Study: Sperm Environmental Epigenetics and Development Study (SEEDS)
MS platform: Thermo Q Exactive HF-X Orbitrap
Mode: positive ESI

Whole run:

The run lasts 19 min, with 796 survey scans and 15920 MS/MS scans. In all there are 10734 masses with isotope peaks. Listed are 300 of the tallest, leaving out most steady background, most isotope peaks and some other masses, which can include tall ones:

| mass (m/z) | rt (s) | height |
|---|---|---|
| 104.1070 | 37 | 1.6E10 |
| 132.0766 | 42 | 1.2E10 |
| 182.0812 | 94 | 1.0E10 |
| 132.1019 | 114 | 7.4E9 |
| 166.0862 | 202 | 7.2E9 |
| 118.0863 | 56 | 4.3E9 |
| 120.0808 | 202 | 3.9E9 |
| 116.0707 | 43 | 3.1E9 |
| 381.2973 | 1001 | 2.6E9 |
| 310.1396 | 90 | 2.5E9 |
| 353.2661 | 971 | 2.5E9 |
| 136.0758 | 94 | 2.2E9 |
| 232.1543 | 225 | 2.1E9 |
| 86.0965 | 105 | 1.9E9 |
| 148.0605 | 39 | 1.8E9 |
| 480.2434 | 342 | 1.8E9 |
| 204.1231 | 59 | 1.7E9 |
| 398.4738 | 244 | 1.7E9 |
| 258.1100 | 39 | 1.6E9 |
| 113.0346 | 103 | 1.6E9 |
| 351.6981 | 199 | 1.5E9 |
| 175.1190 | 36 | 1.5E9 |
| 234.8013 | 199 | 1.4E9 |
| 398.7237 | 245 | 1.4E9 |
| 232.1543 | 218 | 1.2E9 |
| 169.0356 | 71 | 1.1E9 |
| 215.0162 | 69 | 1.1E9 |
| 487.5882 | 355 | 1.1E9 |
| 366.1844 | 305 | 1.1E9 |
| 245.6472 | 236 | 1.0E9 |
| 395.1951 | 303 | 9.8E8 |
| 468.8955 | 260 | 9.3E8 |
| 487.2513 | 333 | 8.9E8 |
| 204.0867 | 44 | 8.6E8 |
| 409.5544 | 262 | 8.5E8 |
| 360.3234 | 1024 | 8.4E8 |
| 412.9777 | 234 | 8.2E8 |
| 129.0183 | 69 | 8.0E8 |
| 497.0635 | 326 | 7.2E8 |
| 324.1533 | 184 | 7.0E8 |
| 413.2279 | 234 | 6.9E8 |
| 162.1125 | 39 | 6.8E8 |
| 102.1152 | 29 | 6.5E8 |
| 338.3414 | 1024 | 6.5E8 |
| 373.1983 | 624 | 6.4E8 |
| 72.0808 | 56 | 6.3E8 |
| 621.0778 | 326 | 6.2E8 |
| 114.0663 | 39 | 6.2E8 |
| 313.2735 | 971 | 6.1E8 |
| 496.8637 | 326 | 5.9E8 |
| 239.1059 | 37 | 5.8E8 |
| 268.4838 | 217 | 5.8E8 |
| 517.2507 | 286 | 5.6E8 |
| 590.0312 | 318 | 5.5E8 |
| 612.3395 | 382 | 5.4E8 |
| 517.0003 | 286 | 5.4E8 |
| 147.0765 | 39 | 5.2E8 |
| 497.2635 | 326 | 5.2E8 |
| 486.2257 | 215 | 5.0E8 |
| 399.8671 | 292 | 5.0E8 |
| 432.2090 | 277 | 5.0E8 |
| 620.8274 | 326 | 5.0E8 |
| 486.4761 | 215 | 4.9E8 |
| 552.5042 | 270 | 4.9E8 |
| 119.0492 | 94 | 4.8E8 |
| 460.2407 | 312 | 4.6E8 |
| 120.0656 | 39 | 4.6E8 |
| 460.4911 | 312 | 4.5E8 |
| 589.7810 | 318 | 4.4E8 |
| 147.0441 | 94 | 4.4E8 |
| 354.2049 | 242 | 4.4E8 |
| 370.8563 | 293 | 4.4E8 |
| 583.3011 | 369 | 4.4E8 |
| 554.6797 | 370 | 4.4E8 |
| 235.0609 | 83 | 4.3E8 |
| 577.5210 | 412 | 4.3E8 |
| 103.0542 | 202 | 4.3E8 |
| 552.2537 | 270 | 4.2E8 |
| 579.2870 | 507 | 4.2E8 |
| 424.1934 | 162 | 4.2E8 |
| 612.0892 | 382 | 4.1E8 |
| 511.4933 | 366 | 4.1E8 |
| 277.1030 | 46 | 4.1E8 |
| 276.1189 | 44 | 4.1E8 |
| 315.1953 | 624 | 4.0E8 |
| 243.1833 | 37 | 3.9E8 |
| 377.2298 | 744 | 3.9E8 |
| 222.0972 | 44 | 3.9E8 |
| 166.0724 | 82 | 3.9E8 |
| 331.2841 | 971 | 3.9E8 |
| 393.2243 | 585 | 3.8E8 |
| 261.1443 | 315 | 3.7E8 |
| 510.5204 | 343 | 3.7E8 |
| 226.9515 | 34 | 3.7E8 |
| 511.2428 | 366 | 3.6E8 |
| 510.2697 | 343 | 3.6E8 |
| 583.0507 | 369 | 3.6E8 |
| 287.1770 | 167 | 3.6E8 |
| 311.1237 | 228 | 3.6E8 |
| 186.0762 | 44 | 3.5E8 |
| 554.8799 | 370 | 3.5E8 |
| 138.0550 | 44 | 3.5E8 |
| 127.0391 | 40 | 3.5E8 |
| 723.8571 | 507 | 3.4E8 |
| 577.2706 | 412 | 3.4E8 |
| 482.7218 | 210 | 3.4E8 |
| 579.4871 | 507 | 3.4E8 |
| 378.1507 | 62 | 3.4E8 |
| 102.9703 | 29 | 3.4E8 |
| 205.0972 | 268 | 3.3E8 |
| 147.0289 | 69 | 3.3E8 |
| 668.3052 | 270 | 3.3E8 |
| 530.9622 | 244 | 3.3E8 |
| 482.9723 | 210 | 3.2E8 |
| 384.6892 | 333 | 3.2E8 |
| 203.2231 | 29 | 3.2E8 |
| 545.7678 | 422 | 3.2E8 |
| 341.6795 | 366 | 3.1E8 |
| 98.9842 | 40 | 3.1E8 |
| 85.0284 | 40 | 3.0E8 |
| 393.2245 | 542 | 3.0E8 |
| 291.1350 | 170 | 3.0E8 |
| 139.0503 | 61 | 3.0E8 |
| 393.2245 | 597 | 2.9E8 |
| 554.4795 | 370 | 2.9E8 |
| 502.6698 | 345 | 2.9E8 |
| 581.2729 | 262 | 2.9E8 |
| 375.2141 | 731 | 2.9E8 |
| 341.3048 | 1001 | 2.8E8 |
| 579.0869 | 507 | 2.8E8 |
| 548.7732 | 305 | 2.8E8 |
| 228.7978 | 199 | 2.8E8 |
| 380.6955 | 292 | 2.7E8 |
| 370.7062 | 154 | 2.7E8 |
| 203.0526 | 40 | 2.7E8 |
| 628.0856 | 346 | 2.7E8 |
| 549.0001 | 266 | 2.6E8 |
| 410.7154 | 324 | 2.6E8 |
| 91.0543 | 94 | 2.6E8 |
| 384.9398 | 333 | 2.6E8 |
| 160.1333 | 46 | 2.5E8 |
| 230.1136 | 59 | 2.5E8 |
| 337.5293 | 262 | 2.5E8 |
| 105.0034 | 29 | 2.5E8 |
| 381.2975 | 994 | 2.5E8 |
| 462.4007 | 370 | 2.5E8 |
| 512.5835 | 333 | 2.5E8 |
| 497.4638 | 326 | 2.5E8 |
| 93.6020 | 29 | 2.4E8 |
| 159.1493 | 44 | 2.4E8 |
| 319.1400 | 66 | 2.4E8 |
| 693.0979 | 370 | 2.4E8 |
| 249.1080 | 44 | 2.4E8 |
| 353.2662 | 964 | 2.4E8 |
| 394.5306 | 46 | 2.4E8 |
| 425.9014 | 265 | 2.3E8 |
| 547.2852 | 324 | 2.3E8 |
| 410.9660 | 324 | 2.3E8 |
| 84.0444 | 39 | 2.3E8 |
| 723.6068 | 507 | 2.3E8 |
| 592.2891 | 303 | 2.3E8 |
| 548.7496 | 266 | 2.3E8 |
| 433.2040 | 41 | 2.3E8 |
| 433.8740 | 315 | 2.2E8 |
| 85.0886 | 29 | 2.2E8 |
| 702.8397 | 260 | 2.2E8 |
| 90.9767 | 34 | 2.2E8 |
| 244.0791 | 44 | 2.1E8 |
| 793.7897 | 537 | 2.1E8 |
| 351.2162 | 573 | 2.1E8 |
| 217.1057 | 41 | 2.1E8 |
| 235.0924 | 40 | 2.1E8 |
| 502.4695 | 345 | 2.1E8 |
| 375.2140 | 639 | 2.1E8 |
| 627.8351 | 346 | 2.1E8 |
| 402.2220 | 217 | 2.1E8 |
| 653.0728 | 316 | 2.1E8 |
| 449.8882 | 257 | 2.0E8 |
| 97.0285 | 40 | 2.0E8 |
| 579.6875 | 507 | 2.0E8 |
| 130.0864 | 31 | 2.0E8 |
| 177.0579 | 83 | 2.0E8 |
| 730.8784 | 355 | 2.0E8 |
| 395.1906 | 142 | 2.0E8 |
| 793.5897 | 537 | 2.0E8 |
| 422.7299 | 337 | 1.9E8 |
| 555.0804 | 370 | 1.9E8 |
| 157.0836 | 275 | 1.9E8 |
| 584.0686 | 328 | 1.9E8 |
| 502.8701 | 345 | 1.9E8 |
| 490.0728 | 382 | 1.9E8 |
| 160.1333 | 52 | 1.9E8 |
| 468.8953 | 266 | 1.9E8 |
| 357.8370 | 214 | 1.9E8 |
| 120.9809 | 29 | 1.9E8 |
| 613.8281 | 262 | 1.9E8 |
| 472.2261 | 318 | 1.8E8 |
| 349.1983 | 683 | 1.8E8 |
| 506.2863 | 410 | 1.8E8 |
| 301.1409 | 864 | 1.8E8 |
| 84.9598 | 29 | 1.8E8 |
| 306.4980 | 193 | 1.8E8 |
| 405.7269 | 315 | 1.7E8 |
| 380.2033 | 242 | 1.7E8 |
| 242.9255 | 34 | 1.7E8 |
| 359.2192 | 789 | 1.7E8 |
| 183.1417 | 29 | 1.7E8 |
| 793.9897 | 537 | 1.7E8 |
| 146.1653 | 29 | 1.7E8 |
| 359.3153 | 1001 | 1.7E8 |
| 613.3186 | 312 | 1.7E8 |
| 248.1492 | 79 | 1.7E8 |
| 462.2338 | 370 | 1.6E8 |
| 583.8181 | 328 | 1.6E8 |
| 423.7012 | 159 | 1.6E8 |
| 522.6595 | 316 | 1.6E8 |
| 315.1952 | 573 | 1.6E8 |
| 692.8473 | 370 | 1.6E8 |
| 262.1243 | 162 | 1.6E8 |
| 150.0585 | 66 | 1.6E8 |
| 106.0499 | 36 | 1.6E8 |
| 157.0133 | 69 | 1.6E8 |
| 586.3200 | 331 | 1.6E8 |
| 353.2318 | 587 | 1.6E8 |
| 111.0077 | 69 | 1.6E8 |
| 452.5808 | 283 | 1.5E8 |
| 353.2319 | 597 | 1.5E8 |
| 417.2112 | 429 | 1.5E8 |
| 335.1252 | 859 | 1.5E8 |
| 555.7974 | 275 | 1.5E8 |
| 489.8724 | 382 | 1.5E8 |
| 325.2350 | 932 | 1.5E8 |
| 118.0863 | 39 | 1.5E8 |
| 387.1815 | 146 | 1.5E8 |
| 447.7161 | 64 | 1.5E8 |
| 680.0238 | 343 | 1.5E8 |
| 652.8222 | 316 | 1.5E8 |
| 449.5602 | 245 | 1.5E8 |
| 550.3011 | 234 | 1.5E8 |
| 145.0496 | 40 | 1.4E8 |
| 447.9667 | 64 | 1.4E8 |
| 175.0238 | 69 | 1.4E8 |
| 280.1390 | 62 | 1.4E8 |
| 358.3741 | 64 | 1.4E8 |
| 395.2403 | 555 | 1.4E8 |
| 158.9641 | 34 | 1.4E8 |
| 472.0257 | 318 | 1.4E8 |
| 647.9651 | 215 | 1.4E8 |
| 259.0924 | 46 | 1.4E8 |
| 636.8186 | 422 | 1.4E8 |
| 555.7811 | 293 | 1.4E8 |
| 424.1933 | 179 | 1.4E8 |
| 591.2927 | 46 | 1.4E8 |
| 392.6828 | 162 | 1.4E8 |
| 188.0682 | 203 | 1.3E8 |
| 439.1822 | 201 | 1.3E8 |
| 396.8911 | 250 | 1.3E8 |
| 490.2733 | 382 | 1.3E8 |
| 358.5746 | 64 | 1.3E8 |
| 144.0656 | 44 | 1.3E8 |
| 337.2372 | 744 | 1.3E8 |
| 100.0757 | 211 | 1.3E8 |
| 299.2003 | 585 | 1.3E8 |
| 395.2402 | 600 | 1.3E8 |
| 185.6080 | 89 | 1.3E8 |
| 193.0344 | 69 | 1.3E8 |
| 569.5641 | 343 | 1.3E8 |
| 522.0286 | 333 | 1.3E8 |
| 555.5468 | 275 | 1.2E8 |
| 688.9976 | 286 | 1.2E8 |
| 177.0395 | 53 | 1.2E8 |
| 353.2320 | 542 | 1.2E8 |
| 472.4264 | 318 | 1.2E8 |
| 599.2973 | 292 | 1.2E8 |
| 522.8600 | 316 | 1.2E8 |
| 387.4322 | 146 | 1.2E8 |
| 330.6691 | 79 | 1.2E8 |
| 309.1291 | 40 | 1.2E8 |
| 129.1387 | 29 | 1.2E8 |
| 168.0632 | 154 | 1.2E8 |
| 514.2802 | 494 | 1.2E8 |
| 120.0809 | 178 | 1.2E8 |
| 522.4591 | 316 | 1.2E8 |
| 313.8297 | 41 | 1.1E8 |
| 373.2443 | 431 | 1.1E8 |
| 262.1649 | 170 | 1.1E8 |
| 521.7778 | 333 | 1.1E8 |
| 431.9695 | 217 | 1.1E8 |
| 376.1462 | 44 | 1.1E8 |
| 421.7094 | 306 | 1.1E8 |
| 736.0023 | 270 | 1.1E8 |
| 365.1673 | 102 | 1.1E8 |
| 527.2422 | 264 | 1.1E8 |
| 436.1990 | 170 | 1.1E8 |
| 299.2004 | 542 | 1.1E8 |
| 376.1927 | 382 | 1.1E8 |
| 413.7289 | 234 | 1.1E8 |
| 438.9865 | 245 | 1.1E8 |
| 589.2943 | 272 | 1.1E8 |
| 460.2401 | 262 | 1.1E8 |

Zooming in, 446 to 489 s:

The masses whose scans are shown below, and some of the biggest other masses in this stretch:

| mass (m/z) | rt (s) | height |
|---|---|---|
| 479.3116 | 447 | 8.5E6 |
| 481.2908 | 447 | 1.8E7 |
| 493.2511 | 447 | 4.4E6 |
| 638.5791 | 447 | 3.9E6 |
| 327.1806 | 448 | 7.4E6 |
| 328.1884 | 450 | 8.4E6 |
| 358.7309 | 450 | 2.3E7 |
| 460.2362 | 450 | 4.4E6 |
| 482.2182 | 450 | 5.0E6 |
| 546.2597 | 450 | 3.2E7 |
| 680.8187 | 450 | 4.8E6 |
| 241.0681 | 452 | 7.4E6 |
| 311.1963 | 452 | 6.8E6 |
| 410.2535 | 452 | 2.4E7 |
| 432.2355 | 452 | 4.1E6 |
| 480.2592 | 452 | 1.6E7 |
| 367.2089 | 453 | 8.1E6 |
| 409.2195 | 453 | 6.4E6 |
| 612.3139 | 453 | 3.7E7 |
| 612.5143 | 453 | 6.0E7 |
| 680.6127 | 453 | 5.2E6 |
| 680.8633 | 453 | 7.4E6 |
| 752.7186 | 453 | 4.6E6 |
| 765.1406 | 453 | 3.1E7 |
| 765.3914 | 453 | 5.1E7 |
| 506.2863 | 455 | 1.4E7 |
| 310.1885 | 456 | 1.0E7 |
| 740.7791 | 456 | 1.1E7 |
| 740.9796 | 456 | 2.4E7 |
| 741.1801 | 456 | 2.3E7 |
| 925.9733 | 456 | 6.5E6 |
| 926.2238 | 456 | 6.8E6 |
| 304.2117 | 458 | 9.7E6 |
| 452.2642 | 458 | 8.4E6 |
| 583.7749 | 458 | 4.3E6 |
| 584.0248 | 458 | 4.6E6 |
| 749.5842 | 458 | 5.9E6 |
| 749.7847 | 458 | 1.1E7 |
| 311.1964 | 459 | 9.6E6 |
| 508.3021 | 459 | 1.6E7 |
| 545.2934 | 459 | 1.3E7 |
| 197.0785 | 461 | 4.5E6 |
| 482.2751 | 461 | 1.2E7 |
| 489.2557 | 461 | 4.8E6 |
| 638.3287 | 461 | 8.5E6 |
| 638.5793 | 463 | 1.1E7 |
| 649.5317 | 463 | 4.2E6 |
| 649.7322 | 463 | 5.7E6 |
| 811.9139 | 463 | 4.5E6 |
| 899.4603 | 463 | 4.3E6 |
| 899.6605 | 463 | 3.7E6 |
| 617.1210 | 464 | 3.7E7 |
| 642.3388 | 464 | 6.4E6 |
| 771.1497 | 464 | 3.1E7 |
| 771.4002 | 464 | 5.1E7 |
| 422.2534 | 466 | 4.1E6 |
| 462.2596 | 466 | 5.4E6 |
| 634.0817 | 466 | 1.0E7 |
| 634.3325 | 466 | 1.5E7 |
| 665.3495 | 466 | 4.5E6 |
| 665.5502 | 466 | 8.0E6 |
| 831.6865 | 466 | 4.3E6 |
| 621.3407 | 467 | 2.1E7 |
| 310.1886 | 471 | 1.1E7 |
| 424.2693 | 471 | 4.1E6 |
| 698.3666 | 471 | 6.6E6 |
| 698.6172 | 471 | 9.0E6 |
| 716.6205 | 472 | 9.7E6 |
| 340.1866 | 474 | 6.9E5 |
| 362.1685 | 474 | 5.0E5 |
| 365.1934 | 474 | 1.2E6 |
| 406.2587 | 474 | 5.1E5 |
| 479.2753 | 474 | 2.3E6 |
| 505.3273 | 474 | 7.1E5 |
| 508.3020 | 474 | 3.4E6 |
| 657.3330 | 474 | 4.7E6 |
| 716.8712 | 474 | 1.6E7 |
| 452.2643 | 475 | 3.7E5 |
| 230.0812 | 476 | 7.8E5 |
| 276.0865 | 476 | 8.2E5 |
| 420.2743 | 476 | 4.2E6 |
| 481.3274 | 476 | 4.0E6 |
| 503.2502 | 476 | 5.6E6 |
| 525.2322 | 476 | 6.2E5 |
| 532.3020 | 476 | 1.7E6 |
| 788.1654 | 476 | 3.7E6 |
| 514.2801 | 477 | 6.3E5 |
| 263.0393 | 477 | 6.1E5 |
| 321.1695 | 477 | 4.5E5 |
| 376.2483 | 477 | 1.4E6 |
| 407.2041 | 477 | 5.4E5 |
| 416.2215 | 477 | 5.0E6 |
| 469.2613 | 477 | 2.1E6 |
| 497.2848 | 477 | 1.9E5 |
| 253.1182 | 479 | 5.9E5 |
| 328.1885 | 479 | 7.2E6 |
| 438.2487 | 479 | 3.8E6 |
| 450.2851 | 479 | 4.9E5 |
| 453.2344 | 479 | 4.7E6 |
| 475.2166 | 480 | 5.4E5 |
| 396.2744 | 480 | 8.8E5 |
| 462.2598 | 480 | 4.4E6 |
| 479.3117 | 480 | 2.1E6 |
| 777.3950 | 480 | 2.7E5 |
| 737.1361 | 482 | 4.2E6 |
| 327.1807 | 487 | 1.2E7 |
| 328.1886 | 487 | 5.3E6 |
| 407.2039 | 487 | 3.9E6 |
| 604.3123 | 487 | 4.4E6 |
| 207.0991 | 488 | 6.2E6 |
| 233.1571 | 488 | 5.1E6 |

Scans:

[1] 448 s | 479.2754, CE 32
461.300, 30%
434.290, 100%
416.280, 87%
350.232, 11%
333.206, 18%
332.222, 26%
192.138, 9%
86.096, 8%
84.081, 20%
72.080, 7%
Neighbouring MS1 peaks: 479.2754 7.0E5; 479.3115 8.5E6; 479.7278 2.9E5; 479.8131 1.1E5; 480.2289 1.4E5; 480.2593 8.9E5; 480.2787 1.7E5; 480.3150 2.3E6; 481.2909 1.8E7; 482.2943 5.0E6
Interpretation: Ion formula probably C25H39N2O7+. A better scan would help confirm this. The spectrum may be mixed.

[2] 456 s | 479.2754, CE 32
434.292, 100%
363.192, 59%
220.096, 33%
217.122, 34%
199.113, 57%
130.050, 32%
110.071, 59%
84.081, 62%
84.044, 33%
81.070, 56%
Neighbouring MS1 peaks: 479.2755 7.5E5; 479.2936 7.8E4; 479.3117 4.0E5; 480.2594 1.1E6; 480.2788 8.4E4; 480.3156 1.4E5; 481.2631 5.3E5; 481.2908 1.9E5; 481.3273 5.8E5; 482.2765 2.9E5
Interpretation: Ion formula probably C25H39N2O7+. A better scan would help confirm this.
Annotated peaks: 81.070: C6H9+ | 84.044: C4H6NO+ | 84.081: C5H10N+ | 130.050: C5H8NO3+ | 199.113: C14H15O+ | 217.122: C14H17O2+ | 220.096: C12H14NO3+ | 363.192: C19H27N2O5+

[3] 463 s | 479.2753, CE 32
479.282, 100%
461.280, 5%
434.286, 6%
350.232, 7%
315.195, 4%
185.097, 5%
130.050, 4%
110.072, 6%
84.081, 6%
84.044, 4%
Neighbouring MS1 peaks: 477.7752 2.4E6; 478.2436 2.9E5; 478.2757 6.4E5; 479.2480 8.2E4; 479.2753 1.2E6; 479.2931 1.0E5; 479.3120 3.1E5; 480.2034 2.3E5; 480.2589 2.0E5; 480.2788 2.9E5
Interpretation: Losses from the precursor: C5H7NO3 to 350.232. Low-mass fragments fit 130.050 C5H8NO3+, 110.072 C5H8N3+, 84.081 C5H10N+, 84.044 C4H6NO+. Possible markers: 110.072 (histidine immonium), 84.081 (lysine or pipecolate immonium), 84.044 (glutamate or glutamine fragment).

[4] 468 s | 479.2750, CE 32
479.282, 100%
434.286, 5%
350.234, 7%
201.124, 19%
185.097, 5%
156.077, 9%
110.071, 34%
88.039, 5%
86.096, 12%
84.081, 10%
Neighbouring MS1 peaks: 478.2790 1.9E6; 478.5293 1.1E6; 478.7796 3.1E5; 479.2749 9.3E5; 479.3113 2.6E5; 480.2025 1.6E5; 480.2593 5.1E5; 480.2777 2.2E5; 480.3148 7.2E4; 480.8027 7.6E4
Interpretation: Low-mass fragments fit 156.077 C6H10N3O2+, 110.071 C5H8N3+, 88.039 C3H6NO2+, 86.096 C5H12N+, 84.081 C5H10N+. Possible markers: 110.071 (histidine immonium), 86.096 (leucine or isoleucine immonium), 84.081 (lysine or pipecolate immonium). The spectrum may be mixed.

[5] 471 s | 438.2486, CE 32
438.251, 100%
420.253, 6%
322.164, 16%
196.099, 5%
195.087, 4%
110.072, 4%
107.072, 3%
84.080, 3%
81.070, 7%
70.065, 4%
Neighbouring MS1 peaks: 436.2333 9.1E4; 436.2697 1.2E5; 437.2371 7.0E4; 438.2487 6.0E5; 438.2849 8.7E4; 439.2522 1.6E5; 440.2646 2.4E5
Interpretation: Ion formula probably C23H36NO7+.

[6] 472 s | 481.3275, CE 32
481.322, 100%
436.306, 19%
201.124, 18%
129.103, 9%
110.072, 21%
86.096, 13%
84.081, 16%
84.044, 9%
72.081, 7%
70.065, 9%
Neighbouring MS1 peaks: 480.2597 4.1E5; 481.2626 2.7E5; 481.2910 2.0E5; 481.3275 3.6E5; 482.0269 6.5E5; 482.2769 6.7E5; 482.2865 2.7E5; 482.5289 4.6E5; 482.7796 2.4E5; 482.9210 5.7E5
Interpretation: Losses from the precursor: CH3NO to 436.306. Low-mass fragments fit 129.103 C6H13N2O+, 110.072 C5H8N3+, 86.096 C5H12N+, 84.081 C5H10N+, 84.044 C4H6NO+, 72.081 C4H10N+, 70.065 C4H8N+. Possible markers: 110.072 (histidine immonium), 86.096 (leucine or isoleucine immonium), 84.081 (lysine or pipecolate immonium). The spectrum may be mixed.

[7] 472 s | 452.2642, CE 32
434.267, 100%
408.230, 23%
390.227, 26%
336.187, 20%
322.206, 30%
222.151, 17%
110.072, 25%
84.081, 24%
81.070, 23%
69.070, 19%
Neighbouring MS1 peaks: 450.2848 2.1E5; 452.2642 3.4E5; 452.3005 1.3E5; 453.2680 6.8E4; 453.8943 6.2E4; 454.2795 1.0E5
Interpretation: Ion formula probably C24H38NO7+. A better scan would help confirm this.

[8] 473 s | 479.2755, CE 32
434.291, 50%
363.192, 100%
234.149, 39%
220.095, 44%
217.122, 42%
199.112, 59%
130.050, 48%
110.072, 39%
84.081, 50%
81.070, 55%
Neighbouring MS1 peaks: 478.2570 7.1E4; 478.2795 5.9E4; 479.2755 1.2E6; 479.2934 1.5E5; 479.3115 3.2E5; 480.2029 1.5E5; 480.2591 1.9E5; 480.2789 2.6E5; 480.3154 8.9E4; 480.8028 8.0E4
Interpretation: Low-mass fragments fit 130.050 C5H8NO3+, 110.072 C5H8N3+, 84.081 C5H10N+, 81.070 C6H9+. Possible markers: 110.072 (histidine immonium), 84.081 (lysine or pipecolate immonium).

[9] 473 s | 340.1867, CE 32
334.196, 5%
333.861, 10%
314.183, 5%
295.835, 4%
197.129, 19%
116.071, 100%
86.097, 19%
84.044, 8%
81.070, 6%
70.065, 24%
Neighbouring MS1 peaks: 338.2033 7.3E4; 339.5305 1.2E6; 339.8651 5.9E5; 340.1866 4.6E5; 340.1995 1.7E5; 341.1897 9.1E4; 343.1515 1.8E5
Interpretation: Tentatively CCC(C)C(NC(=O)C1CCC(=O)N1)C(=O)N1CCCC1C(=O)O or a related isomer (C16H25N3O5, [M+H]+). The spectrum may be mixed.
Annotated peaks: 70.065: C4H8N+ | 81.070: C6H9+ | 84.044: C4H6NO+ | 86.097: C5H12N+ | 116.071: C5H10NO2+ | 197.129: C10H17N2O2+

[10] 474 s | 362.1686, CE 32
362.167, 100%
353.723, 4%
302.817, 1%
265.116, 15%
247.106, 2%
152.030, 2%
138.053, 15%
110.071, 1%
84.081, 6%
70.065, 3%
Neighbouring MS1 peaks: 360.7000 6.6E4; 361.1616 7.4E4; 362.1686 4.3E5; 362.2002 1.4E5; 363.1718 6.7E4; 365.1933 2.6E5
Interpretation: Appears at about the same time as scan 9, and the two masses fit one molecule, C16H25N3O5, as [M+H]+ there and [M+Na]+ here. So this ion is probably C16H25N3NaO5+.
Annotated peaks: 70.065: C4H8N+ | 84.081: C5H10N+ | 110.071: C5H8N3+ | 138.053: C5H9NNaO2+ | 247.106: C11H16N2NaO3+ | 265.116: C11H18N2NaO4+ | 362.167: precursor
Possible structures for C16H25N3O5 [M+Na]+ (probability): CCC(C)C(NC(=O)C1CCC(=O)N1)C(=O)N1CCCC1C(=O)O, p=0.29 | CC(C)CC(NC(=O)C1CCC(=O)N1)C(=O)N1CCCC1C(=O)O, p=0.26 | something else, p=0.45

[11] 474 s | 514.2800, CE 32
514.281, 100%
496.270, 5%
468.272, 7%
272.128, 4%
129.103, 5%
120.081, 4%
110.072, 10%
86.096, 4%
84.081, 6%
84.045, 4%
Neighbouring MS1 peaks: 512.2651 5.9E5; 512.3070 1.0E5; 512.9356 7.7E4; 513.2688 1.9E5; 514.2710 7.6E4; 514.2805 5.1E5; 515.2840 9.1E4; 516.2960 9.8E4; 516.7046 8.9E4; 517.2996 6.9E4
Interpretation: Ion formula probably C29H40NO7+. A better scan would help confirm this.
Annotated peaks: 84.045: C4H6NO+ | 84.081: C5H10N+ | 86.096: C5H12N+ | 120.081: C8H10N+ | 272.128: C16H18NO3+ | 496.270: C29H38NO6+ | 514.281: precursor

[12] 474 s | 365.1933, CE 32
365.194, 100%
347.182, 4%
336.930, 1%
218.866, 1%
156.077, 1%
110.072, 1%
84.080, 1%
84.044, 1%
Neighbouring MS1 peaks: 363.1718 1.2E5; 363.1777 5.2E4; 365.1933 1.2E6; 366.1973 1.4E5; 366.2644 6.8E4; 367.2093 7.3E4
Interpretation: Candidate ion formulas, none certain: C16H25N6O4+, score 0.88. If right, neutral C16H24N6O4, [M+H]+. Assuming C16H25N6O4+: assigned product ions: 347.182 C16H23N6O3+, 156.077 C6H10N3O2+, 110.072 C5H8N3+, 84.080 C5H10N+, 84.044 C4H6NO+. Losses from the precursor: H2O to 347.182.

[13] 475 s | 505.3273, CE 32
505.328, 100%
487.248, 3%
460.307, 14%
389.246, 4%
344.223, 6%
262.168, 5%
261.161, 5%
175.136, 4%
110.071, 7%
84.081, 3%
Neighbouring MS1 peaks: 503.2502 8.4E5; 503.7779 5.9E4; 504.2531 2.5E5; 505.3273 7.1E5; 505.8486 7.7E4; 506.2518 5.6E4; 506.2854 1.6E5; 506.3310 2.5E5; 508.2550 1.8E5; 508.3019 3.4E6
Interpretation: Losses from the precursor: CH3NO to 460.307. Low-mass fragments fit 110.071 C5H8N3+, 84.081 C5H10N+. Possible markers: 110.071 (histidine immonium), 84.081 (lysine or pipecolate immonium).

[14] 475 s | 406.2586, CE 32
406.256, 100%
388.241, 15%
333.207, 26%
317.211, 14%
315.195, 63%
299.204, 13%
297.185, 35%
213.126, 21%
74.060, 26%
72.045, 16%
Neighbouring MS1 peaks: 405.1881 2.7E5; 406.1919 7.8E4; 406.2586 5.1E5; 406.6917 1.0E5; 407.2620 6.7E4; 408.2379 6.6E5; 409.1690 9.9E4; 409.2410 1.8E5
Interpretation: Candidate ion formulas, none certain: C23H36NO5+, score 0.72. Assuming C23H36NO5+: fragment formulas: 333.207 C20H29O4+, 317.211 C20H29O3+, 315.195 C20H27O3+, 297.185 C20H25O2+, 74.060 C3H8NO+, 72.045 C3H6NO+. Losses from the precursor: C3H9NO2 to 315.195.

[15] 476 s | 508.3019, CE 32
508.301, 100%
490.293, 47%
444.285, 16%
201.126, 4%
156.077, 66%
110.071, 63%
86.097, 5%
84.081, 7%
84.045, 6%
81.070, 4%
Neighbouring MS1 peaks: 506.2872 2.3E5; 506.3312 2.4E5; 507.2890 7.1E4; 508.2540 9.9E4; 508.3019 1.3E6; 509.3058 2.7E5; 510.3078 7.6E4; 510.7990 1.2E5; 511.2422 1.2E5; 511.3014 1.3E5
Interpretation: Ion formula probably C26H42N3O7+.
Annotated peaks: 81.070: C6H9+ | 84.045: C4H6NO+ | 84.081: C5H10N+ | 86.097: C5H12N+ | 110.071: C5H8N3+ | 156.077: C6H10N3O2+ | 444.285: C25H38N3O4+ | 490.293: C26H40N3O6+ | 508.301: precursor

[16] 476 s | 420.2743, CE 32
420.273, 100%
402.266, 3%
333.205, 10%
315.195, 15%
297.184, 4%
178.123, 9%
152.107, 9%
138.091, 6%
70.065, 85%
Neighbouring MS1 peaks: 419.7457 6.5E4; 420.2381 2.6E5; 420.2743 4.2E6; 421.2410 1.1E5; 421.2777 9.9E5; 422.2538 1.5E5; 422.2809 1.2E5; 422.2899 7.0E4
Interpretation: Ion formula probably C24H38NO5+.
Annotated peaks: 70.065: C4H8N+ | 138.091: C8H12NO+ | 152.107: C9H14NO+ | 178.123: C11H16NO+ | 315.195: C20H27O3+ | 333.205: C20H29O4+ | 420.273: precursor

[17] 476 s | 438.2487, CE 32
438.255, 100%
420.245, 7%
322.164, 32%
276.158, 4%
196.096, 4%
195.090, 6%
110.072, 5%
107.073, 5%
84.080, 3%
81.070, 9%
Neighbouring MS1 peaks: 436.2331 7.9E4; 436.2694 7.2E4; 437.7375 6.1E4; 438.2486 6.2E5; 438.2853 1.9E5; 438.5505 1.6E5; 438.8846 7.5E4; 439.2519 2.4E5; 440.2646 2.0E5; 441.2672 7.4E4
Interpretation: Low-mass fragments fit 110.072 C5H8N3+, 84.080 C5H10N+, 81.070 C6H9+. Possible markers: 110.072 (histidine immonium).

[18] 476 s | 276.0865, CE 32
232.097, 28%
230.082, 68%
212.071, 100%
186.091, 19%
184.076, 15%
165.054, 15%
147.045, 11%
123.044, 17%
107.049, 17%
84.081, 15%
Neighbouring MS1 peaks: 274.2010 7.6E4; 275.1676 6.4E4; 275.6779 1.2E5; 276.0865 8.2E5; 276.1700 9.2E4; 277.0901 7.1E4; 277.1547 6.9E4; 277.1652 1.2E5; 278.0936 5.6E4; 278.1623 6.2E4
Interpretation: C14H14NO5+; most likely C14H13NO5 as [M+H]+. No structure assigned.
Annotated peaks: 107.049: C7H7O+ | 123.044: C7H7O2+ | 147.045: C9H7O2+ | 165.054: C9H9O3+ | 184.076: C12H10NO+ | 186.091: C12H12NO+ | 212.071: C13H10NO2+ | 230.082: C13H12NO3+ | 232.097: C13H14NO3+

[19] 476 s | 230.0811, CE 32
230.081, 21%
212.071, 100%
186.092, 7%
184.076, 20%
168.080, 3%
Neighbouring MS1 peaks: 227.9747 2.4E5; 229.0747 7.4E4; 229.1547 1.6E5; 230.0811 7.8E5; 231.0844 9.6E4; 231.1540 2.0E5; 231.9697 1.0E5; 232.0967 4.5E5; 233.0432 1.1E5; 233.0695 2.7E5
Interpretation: Comes out with scan 18, whose fragments include this mass, so it may be a piece broken off in the ion source. Without that clue: Ion formula C13H12NO3+; adduct and structure open.
Annotated peaks: 184.076: C12H10NO+ | 186.092: C12H12NO+ | 212.071: C13H10NO2+ | 230.081: precursor

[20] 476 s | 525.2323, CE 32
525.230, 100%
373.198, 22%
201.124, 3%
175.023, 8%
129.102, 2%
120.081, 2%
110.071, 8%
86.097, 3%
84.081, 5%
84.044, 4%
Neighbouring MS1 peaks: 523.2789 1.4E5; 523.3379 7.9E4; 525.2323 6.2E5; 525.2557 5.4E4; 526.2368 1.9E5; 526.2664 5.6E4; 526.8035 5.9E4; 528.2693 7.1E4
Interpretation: Candidate ion formulas, none certain: C25H34N4NaO7+, score 0.10. Low-mass fragments fit 120.081 C8H10N+, 110.071 C5H8N3+, 86.097 C5H12N+, 84.081 C5H10N+, 84.044 C4H6NO+. Possible markers: 110.071 (histidine immonium), 86.097 (leucine or isoleucine immonium), 84.081 (lysine or pipecolate immonium).

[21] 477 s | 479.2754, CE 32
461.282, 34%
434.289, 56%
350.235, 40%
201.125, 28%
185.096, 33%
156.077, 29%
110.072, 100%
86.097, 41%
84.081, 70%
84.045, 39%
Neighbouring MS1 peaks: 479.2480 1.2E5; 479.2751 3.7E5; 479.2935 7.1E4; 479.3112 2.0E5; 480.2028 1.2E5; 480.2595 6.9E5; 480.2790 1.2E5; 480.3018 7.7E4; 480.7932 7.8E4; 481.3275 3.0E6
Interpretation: Ion formula probably C25H39N2O7+. Another ion of the same compound would help confirm this. The spectrum may be mixed.
Annotated peaks: 84.045: C4H6NO+ | 84.081: C5H10N+ | 86.097: C5H12N+ | 185.096: C13H13O+ | 350.235: C23H30N2O+•

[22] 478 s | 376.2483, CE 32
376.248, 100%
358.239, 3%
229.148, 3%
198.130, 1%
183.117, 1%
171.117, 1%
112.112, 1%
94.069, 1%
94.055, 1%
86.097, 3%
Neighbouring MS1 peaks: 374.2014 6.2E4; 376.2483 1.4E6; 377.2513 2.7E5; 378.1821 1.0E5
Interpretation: Ion formula probably C22H34NO4+.

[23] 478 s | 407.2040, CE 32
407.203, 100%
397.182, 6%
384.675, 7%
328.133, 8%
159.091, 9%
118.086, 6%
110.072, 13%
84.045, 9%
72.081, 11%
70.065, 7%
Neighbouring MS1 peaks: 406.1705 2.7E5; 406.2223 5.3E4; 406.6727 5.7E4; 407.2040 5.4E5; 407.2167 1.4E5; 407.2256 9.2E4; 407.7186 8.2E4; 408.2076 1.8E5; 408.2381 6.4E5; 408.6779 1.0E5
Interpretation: Low-mass fragments fit 118.086 C5H12NO2+, 110.072 C5H8N3+, 84.045 C4H6NO+, 72.081 C4H10N+, 70.065 C4H8N+. Possible markers: 110.072 (histidine immonium), 84.045 (glutamate or glutamine fragment), 70.065 (proline immonium).

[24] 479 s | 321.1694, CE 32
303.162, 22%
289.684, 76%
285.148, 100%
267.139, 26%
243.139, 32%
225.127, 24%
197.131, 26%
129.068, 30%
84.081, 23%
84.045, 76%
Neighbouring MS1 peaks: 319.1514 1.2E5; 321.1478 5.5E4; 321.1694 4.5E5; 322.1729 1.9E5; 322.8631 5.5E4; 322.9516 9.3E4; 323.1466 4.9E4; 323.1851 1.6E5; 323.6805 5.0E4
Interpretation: Losses from the precursor: 2 H2O to 285.148. Low-mass fragments fit 84.081 C5H10N+, 84.045 C4H6NO+. Possible markers: 84.081 (lysine or pipecolate immonium), 84.045 (glutamate or glutamine fragment).

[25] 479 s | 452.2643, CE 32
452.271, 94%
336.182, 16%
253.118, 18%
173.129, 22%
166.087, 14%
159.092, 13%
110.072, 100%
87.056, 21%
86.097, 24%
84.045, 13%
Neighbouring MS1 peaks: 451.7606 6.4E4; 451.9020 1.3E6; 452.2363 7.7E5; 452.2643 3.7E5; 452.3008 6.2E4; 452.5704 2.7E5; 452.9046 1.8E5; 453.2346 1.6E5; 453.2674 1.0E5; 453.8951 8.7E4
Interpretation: Low-mass fragments fit 173.129 C8H17N2O2+, 159.092 C10H11N2+, 110.072 C5H8N3+, 87.056 C3H7N2O+, 86.097 C5H12N+, 84.045 C4H6NO+. Possible markers: 110.072 (histidine immonium), 86.097 (leucine or isoleucine immonium). The spectrum may be mixed.

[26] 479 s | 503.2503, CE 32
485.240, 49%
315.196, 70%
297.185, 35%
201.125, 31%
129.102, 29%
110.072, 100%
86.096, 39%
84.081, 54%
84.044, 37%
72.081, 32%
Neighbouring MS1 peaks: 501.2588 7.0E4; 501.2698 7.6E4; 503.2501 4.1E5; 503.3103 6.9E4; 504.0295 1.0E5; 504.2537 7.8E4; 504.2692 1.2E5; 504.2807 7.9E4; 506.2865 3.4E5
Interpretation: Candidate ion formulas, none certain: C25H35N4O7+, score 0.55. If right, neutral C25H34N4O7, [M+H]+. Assuming C25H35N4O7+: fragment formulas: 485.240 C25H33N4O6+, 315.196 C20H27O3+, 297.185 C20H25O2+, 129.102 C6H13N2O+, 110.072 C5H8N3+, 86.096 C5H12N+, 84.081 C5H10N+, 84.044 C4H6NO+, 72.081 C4H10N+. Losses from the precursor: H2O to 485.240.

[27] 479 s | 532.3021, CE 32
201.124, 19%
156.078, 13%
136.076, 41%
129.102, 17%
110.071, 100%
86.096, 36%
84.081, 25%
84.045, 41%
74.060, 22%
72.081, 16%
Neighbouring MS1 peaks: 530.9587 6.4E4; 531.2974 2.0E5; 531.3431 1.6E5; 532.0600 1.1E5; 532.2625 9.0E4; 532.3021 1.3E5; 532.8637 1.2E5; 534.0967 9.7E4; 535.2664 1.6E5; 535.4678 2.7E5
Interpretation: Candidate ion formulas, none certain: C28H42N3O7+, score 0.77. If right, neutral C28H41N3O7, [M+H]+. Assuming C28H42N3O7+: fragments: 201.124 C9H17N2O3+, 136.076 C8H10NO+, 129.102 C6H13N2O+, 110.071 C5H8N3+, 86.096 C5H12N+, 84.081 C5H10N+, 84.045 C4H6NO+, 74.060 C3H8NO+, 72.081 C4H10N+. The spectrum may be mixed.

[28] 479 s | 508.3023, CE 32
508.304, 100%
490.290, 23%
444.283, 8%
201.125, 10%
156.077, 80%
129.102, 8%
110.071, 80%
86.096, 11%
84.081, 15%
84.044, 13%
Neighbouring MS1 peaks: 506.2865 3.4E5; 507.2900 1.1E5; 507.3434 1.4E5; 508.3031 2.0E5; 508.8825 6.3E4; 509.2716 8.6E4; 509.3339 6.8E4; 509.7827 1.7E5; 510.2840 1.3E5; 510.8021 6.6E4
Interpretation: Ion formula probably C26H42N3O7+.
Annotated peaks: 84.044: C4H6NO+ | 84.081: C5H10N+ | 86.096: C5H12N+ | 110.071: C5H8N3+ | 129.102: C6H13N2O+ | 156.077: C6H10N3O2+ | 490.290: C26H40N3O6+ | 508.304: precursor

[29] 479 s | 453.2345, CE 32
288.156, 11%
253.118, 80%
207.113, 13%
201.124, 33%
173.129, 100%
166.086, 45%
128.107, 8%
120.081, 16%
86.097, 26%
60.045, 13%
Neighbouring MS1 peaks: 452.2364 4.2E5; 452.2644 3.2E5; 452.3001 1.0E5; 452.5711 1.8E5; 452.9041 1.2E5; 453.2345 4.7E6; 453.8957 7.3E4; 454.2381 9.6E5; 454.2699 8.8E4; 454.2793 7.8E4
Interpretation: C21H33N4O7+; most likely C21H32N4O7 as [M+H]+. No structure assigned. Class: Polypeptides.
Annotated peaks: 60.045: C2H6NO+ | 86.097: C5H12N+ | 120.081: C8H10N+ | 128.107: C7H14NO+ | 166.086: C9H12NO2+ | 173.129: C8H17N2O2+ | 201.124: C9H17N2O3+ | 207.113: C11H15N2O2+ | 253.118: C12H17N2O4+ | 288.156: C12H22N3O5+
Possible structures for C21H32N4O7 [M+H]+ (probability): CCC(C)C(NC(=O)C(N)CO)C(=O)NC(CO)C(=O)NC(Cc1ccccc1)C(=O)O (in silico), p=0.15 | CC(C)CC(NC(=O)C(N)CO)C(=O)NC(CO)C(=O)NC(Cc1ccccc1)C(=O)O (in silico), p=0.03 | something else, p=0.82

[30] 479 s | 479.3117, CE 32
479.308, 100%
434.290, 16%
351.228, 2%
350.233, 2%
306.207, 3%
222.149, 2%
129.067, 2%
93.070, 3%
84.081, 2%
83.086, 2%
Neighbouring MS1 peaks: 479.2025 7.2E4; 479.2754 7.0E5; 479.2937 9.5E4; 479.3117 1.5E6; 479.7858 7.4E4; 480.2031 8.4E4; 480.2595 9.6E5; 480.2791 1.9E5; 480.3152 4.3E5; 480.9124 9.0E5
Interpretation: Candidate ion formulas, none certain: C26H43N2O6+, score 0.65. Assuming C26H43N2O6+: assigned ions: 434.290 C25H40NO5+, 351.228 C19H31N2O4+, 350.233 C20H32NO4+, 306.207 C18H28NO3+, 222.149 C13H20NO2+, 129.067 C5H9N2O2+, 93.070 C7H9+, 84.081 C5H10N+, 83.086 C6H11+. Losses from the precursor: CH3NO to 434.290.

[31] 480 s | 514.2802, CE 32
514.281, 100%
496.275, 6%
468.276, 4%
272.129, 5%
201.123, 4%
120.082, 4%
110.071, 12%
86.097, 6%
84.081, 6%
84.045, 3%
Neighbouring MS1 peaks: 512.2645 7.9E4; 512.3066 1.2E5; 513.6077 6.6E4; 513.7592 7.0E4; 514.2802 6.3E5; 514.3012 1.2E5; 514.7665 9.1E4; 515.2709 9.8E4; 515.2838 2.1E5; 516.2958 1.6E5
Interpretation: Ion formula probably C29H40NO7+. A better scan would help confirm this.
Annotated peaks: 84.045: C4H6NO+ | 84.081: C5H10N+ | 86.097: C5H12N+ | 120.082: C8H10N+ | 272.129: C16H18NO3+ | 468.276: C28H38NO5+ | 514.281: precursor

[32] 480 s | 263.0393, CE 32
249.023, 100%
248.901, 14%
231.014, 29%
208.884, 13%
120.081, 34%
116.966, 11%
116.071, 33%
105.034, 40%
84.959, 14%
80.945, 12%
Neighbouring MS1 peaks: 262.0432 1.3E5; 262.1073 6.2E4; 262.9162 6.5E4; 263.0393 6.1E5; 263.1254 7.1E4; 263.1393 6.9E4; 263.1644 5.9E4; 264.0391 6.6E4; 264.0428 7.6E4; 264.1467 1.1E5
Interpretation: Losses from the precursor: CH4O to 231.014.

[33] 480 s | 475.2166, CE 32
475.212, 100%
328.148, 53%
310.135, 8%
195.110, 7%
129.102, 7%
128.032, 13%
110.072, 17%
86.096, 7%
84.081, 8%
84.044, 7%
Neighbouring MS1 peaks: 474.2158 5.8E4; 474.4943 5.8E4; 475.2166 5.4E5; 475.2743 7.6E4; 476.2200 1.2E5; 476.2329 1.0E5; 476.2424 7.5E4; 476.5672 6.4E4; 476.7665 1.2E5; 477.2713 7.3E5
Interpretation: Low-mass fragments fit 110.072 C5H8N3+, 86.096 C5H12N+, 84.081 C5H10N+, 84.044 C4H6NO+. Possible markers: 110.072 (histidine immonium), 84.081 (lysine or pipecolate immonium).

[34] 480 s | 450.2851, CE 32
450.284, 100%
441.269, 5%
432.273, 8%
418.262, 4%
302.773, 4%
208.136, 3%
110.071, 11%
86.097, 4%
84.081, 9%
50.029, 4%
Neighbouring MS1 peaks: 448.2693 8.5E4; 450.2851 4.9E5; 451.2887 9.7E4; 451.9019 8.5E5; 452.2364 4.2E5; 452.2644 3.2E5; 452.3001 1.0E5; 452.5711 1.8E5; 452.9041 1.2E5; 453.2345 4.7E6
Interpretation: Ion formula probably C25H40NO6+. A better scan would help confirm this.

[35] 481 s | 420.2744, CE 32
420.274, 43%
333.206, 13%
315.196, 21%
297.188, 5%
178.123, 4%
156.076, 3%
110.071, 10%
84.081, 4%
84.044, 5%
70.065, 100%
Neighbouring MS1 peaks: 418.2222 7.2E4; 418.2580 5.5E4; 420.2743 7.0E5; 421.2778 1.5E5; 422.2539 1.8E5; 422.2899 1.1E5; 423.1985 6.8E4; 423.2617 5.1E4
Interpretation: Ion formula probably C24H38NO5+.
Annotated peaks: 70.065: C4H8N+ | 84.044: C4H6NO+ | 84.081: C5H10N+ | 315.196: C20H27O3+ | 333.206: C20H29O4+ | 420.274: precursor

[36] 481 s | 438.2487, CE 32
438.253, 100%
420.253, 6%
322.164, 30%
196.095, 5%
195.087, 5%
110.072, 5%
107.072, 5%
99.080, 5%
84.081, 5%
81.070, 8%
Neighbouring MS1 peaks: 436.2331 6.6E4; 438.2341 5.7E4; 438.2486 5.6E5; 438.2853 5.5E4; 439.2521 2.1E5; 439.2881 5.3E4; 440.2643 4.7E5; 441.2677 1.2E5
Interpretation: Low-mass fragments fit 84.081 C5H10N+, 81.070 C6H9+. Possible markers: 84.081 (lysine or pipecolate immonium).

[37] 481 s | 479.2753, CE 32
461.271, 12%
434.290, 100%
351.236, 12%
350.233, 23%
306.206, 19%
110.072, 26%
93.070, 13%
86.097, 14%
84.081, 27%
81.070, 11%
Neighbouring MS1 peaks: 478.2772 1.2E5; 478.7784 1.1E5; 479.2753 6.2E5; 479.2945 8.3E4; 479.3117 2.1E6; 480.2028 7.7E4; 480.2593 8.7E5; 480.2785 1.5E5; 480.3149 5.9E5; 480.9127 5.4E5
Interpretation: Ion formula probably C25H39N2O7+. Another ion of the same compound would help confirm this. The spectrum may be mixed.

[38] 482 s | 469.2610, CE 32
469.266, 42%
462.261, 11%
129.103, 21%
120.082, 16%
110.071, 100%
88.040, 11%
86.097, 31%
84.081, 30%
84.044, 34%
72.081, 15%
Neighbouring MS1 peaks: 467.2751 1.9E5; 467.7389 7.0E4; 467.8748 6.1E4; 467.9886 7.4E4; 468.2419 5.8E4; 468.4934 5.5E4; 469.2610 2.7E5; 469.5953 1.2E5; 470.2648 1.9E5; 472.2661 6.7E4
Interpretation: Low-mass fragments fit 129.103 C6H13N2O+, 110.071 C5H8N3+, 88.040 C3H6NO2+, 86.097 C5H12N+, 84.081 C5H10N+, 84.044 C4H6NO+, 72.081 C4H10N+. Possible markers: 110.071 (histidine immonium), 86.097 (leucine or isoleucine immonium), 84.081 (lysine or pipecolate immonium).

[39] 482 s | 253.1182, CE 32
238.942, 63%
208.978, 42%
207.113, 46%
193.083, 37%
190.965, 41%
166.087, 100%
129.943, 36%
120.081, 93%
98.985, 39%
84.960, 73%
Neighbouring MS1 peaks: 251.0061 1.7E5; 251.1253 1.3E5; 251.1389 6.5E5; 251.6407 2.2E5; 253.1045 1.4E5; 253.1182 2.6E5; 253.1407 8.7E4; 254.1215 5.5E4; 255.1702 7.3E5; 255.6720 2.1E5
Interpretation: Appears at about the same time as scan 29, which has this ion among its fragments, so it may be a piece broken off in the ion source. From this scan alone: Tentatively Ser-phe, NC(CO)C(=O)NC(Cc1ccccc1)C(=O)O or a related isomer (C12H16N2O4, [M+H]+).

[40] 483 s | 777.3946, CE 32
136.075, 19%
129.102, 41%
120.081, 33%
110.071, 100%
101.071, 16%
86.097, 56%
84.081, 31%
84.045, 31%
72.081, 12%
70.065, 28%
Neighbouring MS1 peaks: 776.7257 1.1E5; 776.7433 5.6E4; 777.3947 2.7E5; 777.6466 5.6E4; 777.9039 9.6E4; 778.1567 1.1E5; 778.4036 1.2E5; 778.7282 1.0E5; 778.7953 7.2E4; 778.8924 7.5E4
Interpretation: Low-mass fragments fit 136.075 C8H10NO+, 129.102 C6H13N2O+, 120.081 C8H10N+, 110.071 C5H8N3+, 101.071 C4H9N2O+, 86.097 C5H12N+, 84.081 C5H10N+, 84.045 C4H6NO+, 72.081 C4H10N+, 70.065 C4H8N+. Possible markers: 136.075 (tyrosine immonium), 120.081 (phenylalanine immonium), 110.071 (histidine immonium). The spectrum may be mixed.

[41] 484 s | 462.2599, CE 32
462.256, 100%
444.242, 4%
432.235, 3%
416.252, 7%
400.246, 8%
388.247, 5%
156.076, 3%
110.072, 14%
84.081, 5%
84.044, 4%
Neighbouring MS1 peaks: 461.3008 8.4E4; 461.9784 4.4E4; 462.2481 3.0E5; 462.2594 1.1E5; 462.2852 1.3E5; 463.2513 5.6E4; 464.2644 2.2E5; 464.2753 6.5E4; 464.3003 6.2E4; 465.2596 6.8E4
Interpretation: Low-mass fragments fit 156.076 C6H10N3O2+, 110.072 C5H8N3+, 84.081 C5H10N+, 84.044 C4H6NO+. Possible markers: 110.072 (histidine immonium), 84.081 (lysine or pipecolate immonium), 84.044 (glutamate or glutamine fragment). The spectrum may be mixed.

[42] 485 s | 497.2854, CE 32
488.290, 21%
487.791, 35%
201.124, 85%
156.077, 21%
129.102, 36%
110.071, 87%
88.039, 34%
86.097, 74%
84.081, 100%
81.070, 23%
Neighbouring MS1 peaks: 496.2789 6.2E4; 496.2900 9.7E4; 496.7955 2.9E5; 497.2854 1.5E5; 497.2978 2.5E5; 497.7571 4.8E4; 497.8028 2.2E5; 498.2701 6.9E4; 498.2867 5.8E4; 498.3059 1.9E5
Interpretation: Low-mass fragments fit 156.077 C6H10N3O2+, 129.102 C6H13N2O+, 110.071 C5H8N3+, 88.039 C3H6NO2+, 86.097 C5H12N+, 84.081 C5H10N+, 81.070 C6H9+. Possible markers: 110.071 (histidine immonium), 86.097 (leucine or isoleucine immonium), 84.081 (lysine or pipecolate immonium). The spectrum may be mixed.

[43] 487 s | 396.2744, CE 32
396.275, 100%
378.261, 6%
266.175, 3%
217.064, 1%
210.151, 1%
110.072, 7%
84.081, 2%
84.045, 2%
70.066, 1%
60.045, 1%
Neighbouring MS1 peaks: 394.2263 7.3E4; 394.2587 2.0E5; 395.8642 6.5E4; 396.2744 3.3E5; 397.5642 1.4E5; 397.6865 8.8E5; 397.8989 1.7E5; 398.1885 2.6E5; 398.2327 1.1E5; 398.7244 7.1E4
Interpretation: Ion formula C22H38NO5+; adduct and structure open. A better scan would help confirm this.

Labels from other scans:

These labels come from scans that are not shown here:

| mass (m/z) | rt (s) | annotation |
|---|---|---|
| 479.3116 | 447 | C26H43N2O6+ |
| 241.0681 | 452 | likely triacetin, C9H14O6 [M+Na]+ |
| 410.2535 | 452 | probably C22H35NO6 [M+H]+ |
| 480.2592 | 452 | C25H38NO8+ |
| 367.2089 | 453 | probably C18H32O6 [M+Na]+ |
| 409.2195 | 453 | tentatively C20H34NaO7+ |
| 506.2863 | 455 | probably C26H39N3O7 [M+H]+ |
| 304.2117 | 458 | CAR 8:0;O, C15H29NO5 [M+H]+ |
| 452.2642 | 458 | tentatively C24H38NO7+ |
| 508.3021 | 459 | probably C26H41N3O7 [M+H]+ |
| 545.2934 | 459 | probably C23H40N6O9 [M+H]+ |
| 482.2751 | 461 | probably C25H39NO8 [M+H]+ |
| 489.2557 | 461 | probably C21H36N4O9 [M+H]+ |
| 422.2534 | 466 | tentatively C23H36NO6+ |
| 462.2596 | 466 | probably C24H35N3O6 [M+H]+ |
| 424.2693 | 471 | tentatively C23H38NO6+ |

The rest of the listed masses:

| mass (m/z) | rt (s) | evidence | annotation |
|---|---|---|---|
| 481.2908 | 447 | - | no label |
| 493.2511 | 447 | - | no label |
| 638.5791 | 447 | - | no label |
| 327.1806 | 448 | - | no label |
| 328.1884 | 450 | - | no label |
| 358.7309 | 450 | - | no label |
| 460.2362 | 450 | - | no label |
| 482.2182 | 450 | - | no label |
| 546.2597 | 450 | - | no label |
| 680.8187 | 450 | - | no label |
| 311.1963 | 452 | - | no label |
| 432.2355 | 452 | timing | probably [M+Na]+ of the molecule that gives 410.2535 (C22H35NO6) |
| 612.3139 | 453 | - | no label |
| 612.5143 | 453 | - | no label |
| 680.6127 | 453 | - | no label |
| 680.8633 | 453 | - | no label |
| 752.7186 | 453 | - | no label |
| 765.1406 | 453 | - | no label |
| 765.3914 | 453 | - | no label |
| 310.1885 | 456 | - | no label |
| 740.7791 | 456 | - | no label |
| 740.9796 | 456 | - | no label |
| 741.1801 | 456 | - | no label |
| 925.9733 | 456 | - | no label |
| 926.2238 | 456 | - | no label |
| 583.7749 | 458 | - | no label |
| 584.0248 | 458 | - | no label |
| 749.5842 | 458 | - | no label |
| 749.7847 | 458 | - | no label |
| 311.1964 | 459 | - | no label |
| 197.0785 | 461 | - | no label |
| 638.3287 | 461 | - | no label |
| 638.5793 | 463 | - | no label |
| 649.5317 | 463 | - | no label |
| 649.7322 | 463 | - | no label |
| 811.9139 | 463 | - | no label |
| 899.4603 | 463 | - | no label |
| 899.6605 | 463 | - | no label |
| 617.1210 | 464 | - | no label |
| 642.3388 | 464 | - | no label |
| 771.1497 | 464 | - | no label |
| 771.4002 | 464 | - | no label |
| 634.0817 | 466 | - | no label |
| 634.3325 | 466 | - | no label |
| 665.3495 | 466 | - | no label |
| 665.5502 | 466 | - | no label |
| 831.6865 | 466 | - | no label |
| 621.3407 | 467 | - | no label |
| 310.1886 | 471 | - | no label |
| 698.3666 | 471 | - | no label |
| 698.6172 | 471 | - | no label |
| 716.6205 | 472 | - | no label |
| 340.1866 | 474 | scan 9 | tentatively CCC(C)C(NC(=O)C1CCC(=O)N1)C(=O)N1CCCC1C(=O)O or an isomer, C16H25N3O5 [M+H]+ (the spectrum may be mixed) |
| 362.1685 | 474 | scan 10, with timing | probably [M+Na]+ of the molecule that gives 340.1866 (tentatively CCC(C)C(NC(=O)C1CCC(=O)N1)C(=O)N1CCCC1C(=O)O or an isomer) |
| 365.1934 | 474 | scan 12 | no label |
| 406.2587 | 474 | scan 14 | no label |
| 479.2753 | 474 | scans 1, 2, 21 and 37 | tentatively C25H39N2O7+ (the spectrum may be mixed) |
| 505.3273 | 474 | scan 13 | no label |
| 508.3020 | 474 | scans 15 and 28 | tentatively C26H42N3O7+ |
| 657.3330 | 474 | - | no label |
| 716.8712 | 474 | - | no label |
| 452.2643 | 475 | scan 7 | tentatively C24H38NO7+ |
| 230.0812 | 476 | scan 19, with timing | C13H12NO3+, probably an in-source fragment of the molecule that gives 276.0865 (C14H13NO5) |
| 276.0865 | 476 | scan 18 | probably C14H13NO5 [M+H]+ |
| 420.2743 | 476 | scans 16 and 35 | tentatively C24H38NO5+ |
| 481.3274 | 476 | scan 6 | no label |
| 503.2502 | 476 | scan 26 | no label |
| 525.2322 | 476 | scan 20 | no label |
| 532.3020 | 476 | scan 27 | no label |
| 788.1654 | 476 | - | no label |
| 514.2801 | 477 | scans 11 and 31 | tentatively C29H40NO7+ |
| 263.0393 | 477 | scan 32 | no label |
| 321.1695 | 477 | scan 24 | no label |
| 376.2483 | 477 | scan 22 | tentatively C22H34NO4+ |
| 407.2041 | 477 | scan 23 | no label |
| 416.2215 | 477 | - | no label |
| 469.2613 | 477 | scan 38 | no label |
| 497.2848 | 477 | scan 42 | no label |
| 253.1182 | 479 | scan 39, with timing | tentatively Ser-phe or an isomer, C12H16N2O4 [M+H]+, though it may just be an in-source fragment of the molecule that gives 453.2344 (C21H32N4O7) |
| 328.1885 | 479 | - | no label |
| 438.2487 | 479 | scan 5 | tentatively C23H36NO7+ |
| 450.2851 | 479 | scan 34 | tentatively C25H40NO6+ |
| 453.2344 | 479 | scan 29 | probably C21H32N4O7 [M+H]+ |
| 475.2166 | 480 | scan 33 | no label |
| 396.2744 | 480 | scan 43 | probably C22H38NO5+ |
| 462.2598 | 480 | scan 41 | no label |
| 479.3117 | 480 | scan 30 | no label |
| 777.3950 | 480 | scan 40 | no label |
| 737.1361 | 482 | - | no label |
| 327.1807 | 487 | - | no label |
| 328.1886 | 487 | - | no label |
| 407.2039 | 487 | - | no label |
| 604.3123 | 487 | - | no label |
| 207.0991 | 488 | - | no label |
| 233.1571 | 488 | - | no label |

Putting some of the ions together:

- At 452 s, 2 masses probably come from one molecule, C22H35NO6: 410.2535 [M+H]+ and 432.2355 [M+Na]+.
- At 474 s, 2 masses probably come from one molecule, tentatively CCC(C)C(NC(=O)C1CCC(=O)N1)C(=O)N1CCCC1C(=O)O or an isomer (C16H25N3O5): 340.1866 [M+H]+ and 362.1685 [M+Na]+.
- At 476 s, 2 masses probably come from one molecule, C14H13NO5: 276.0865 [M+H]+ and 230.0812 fragment.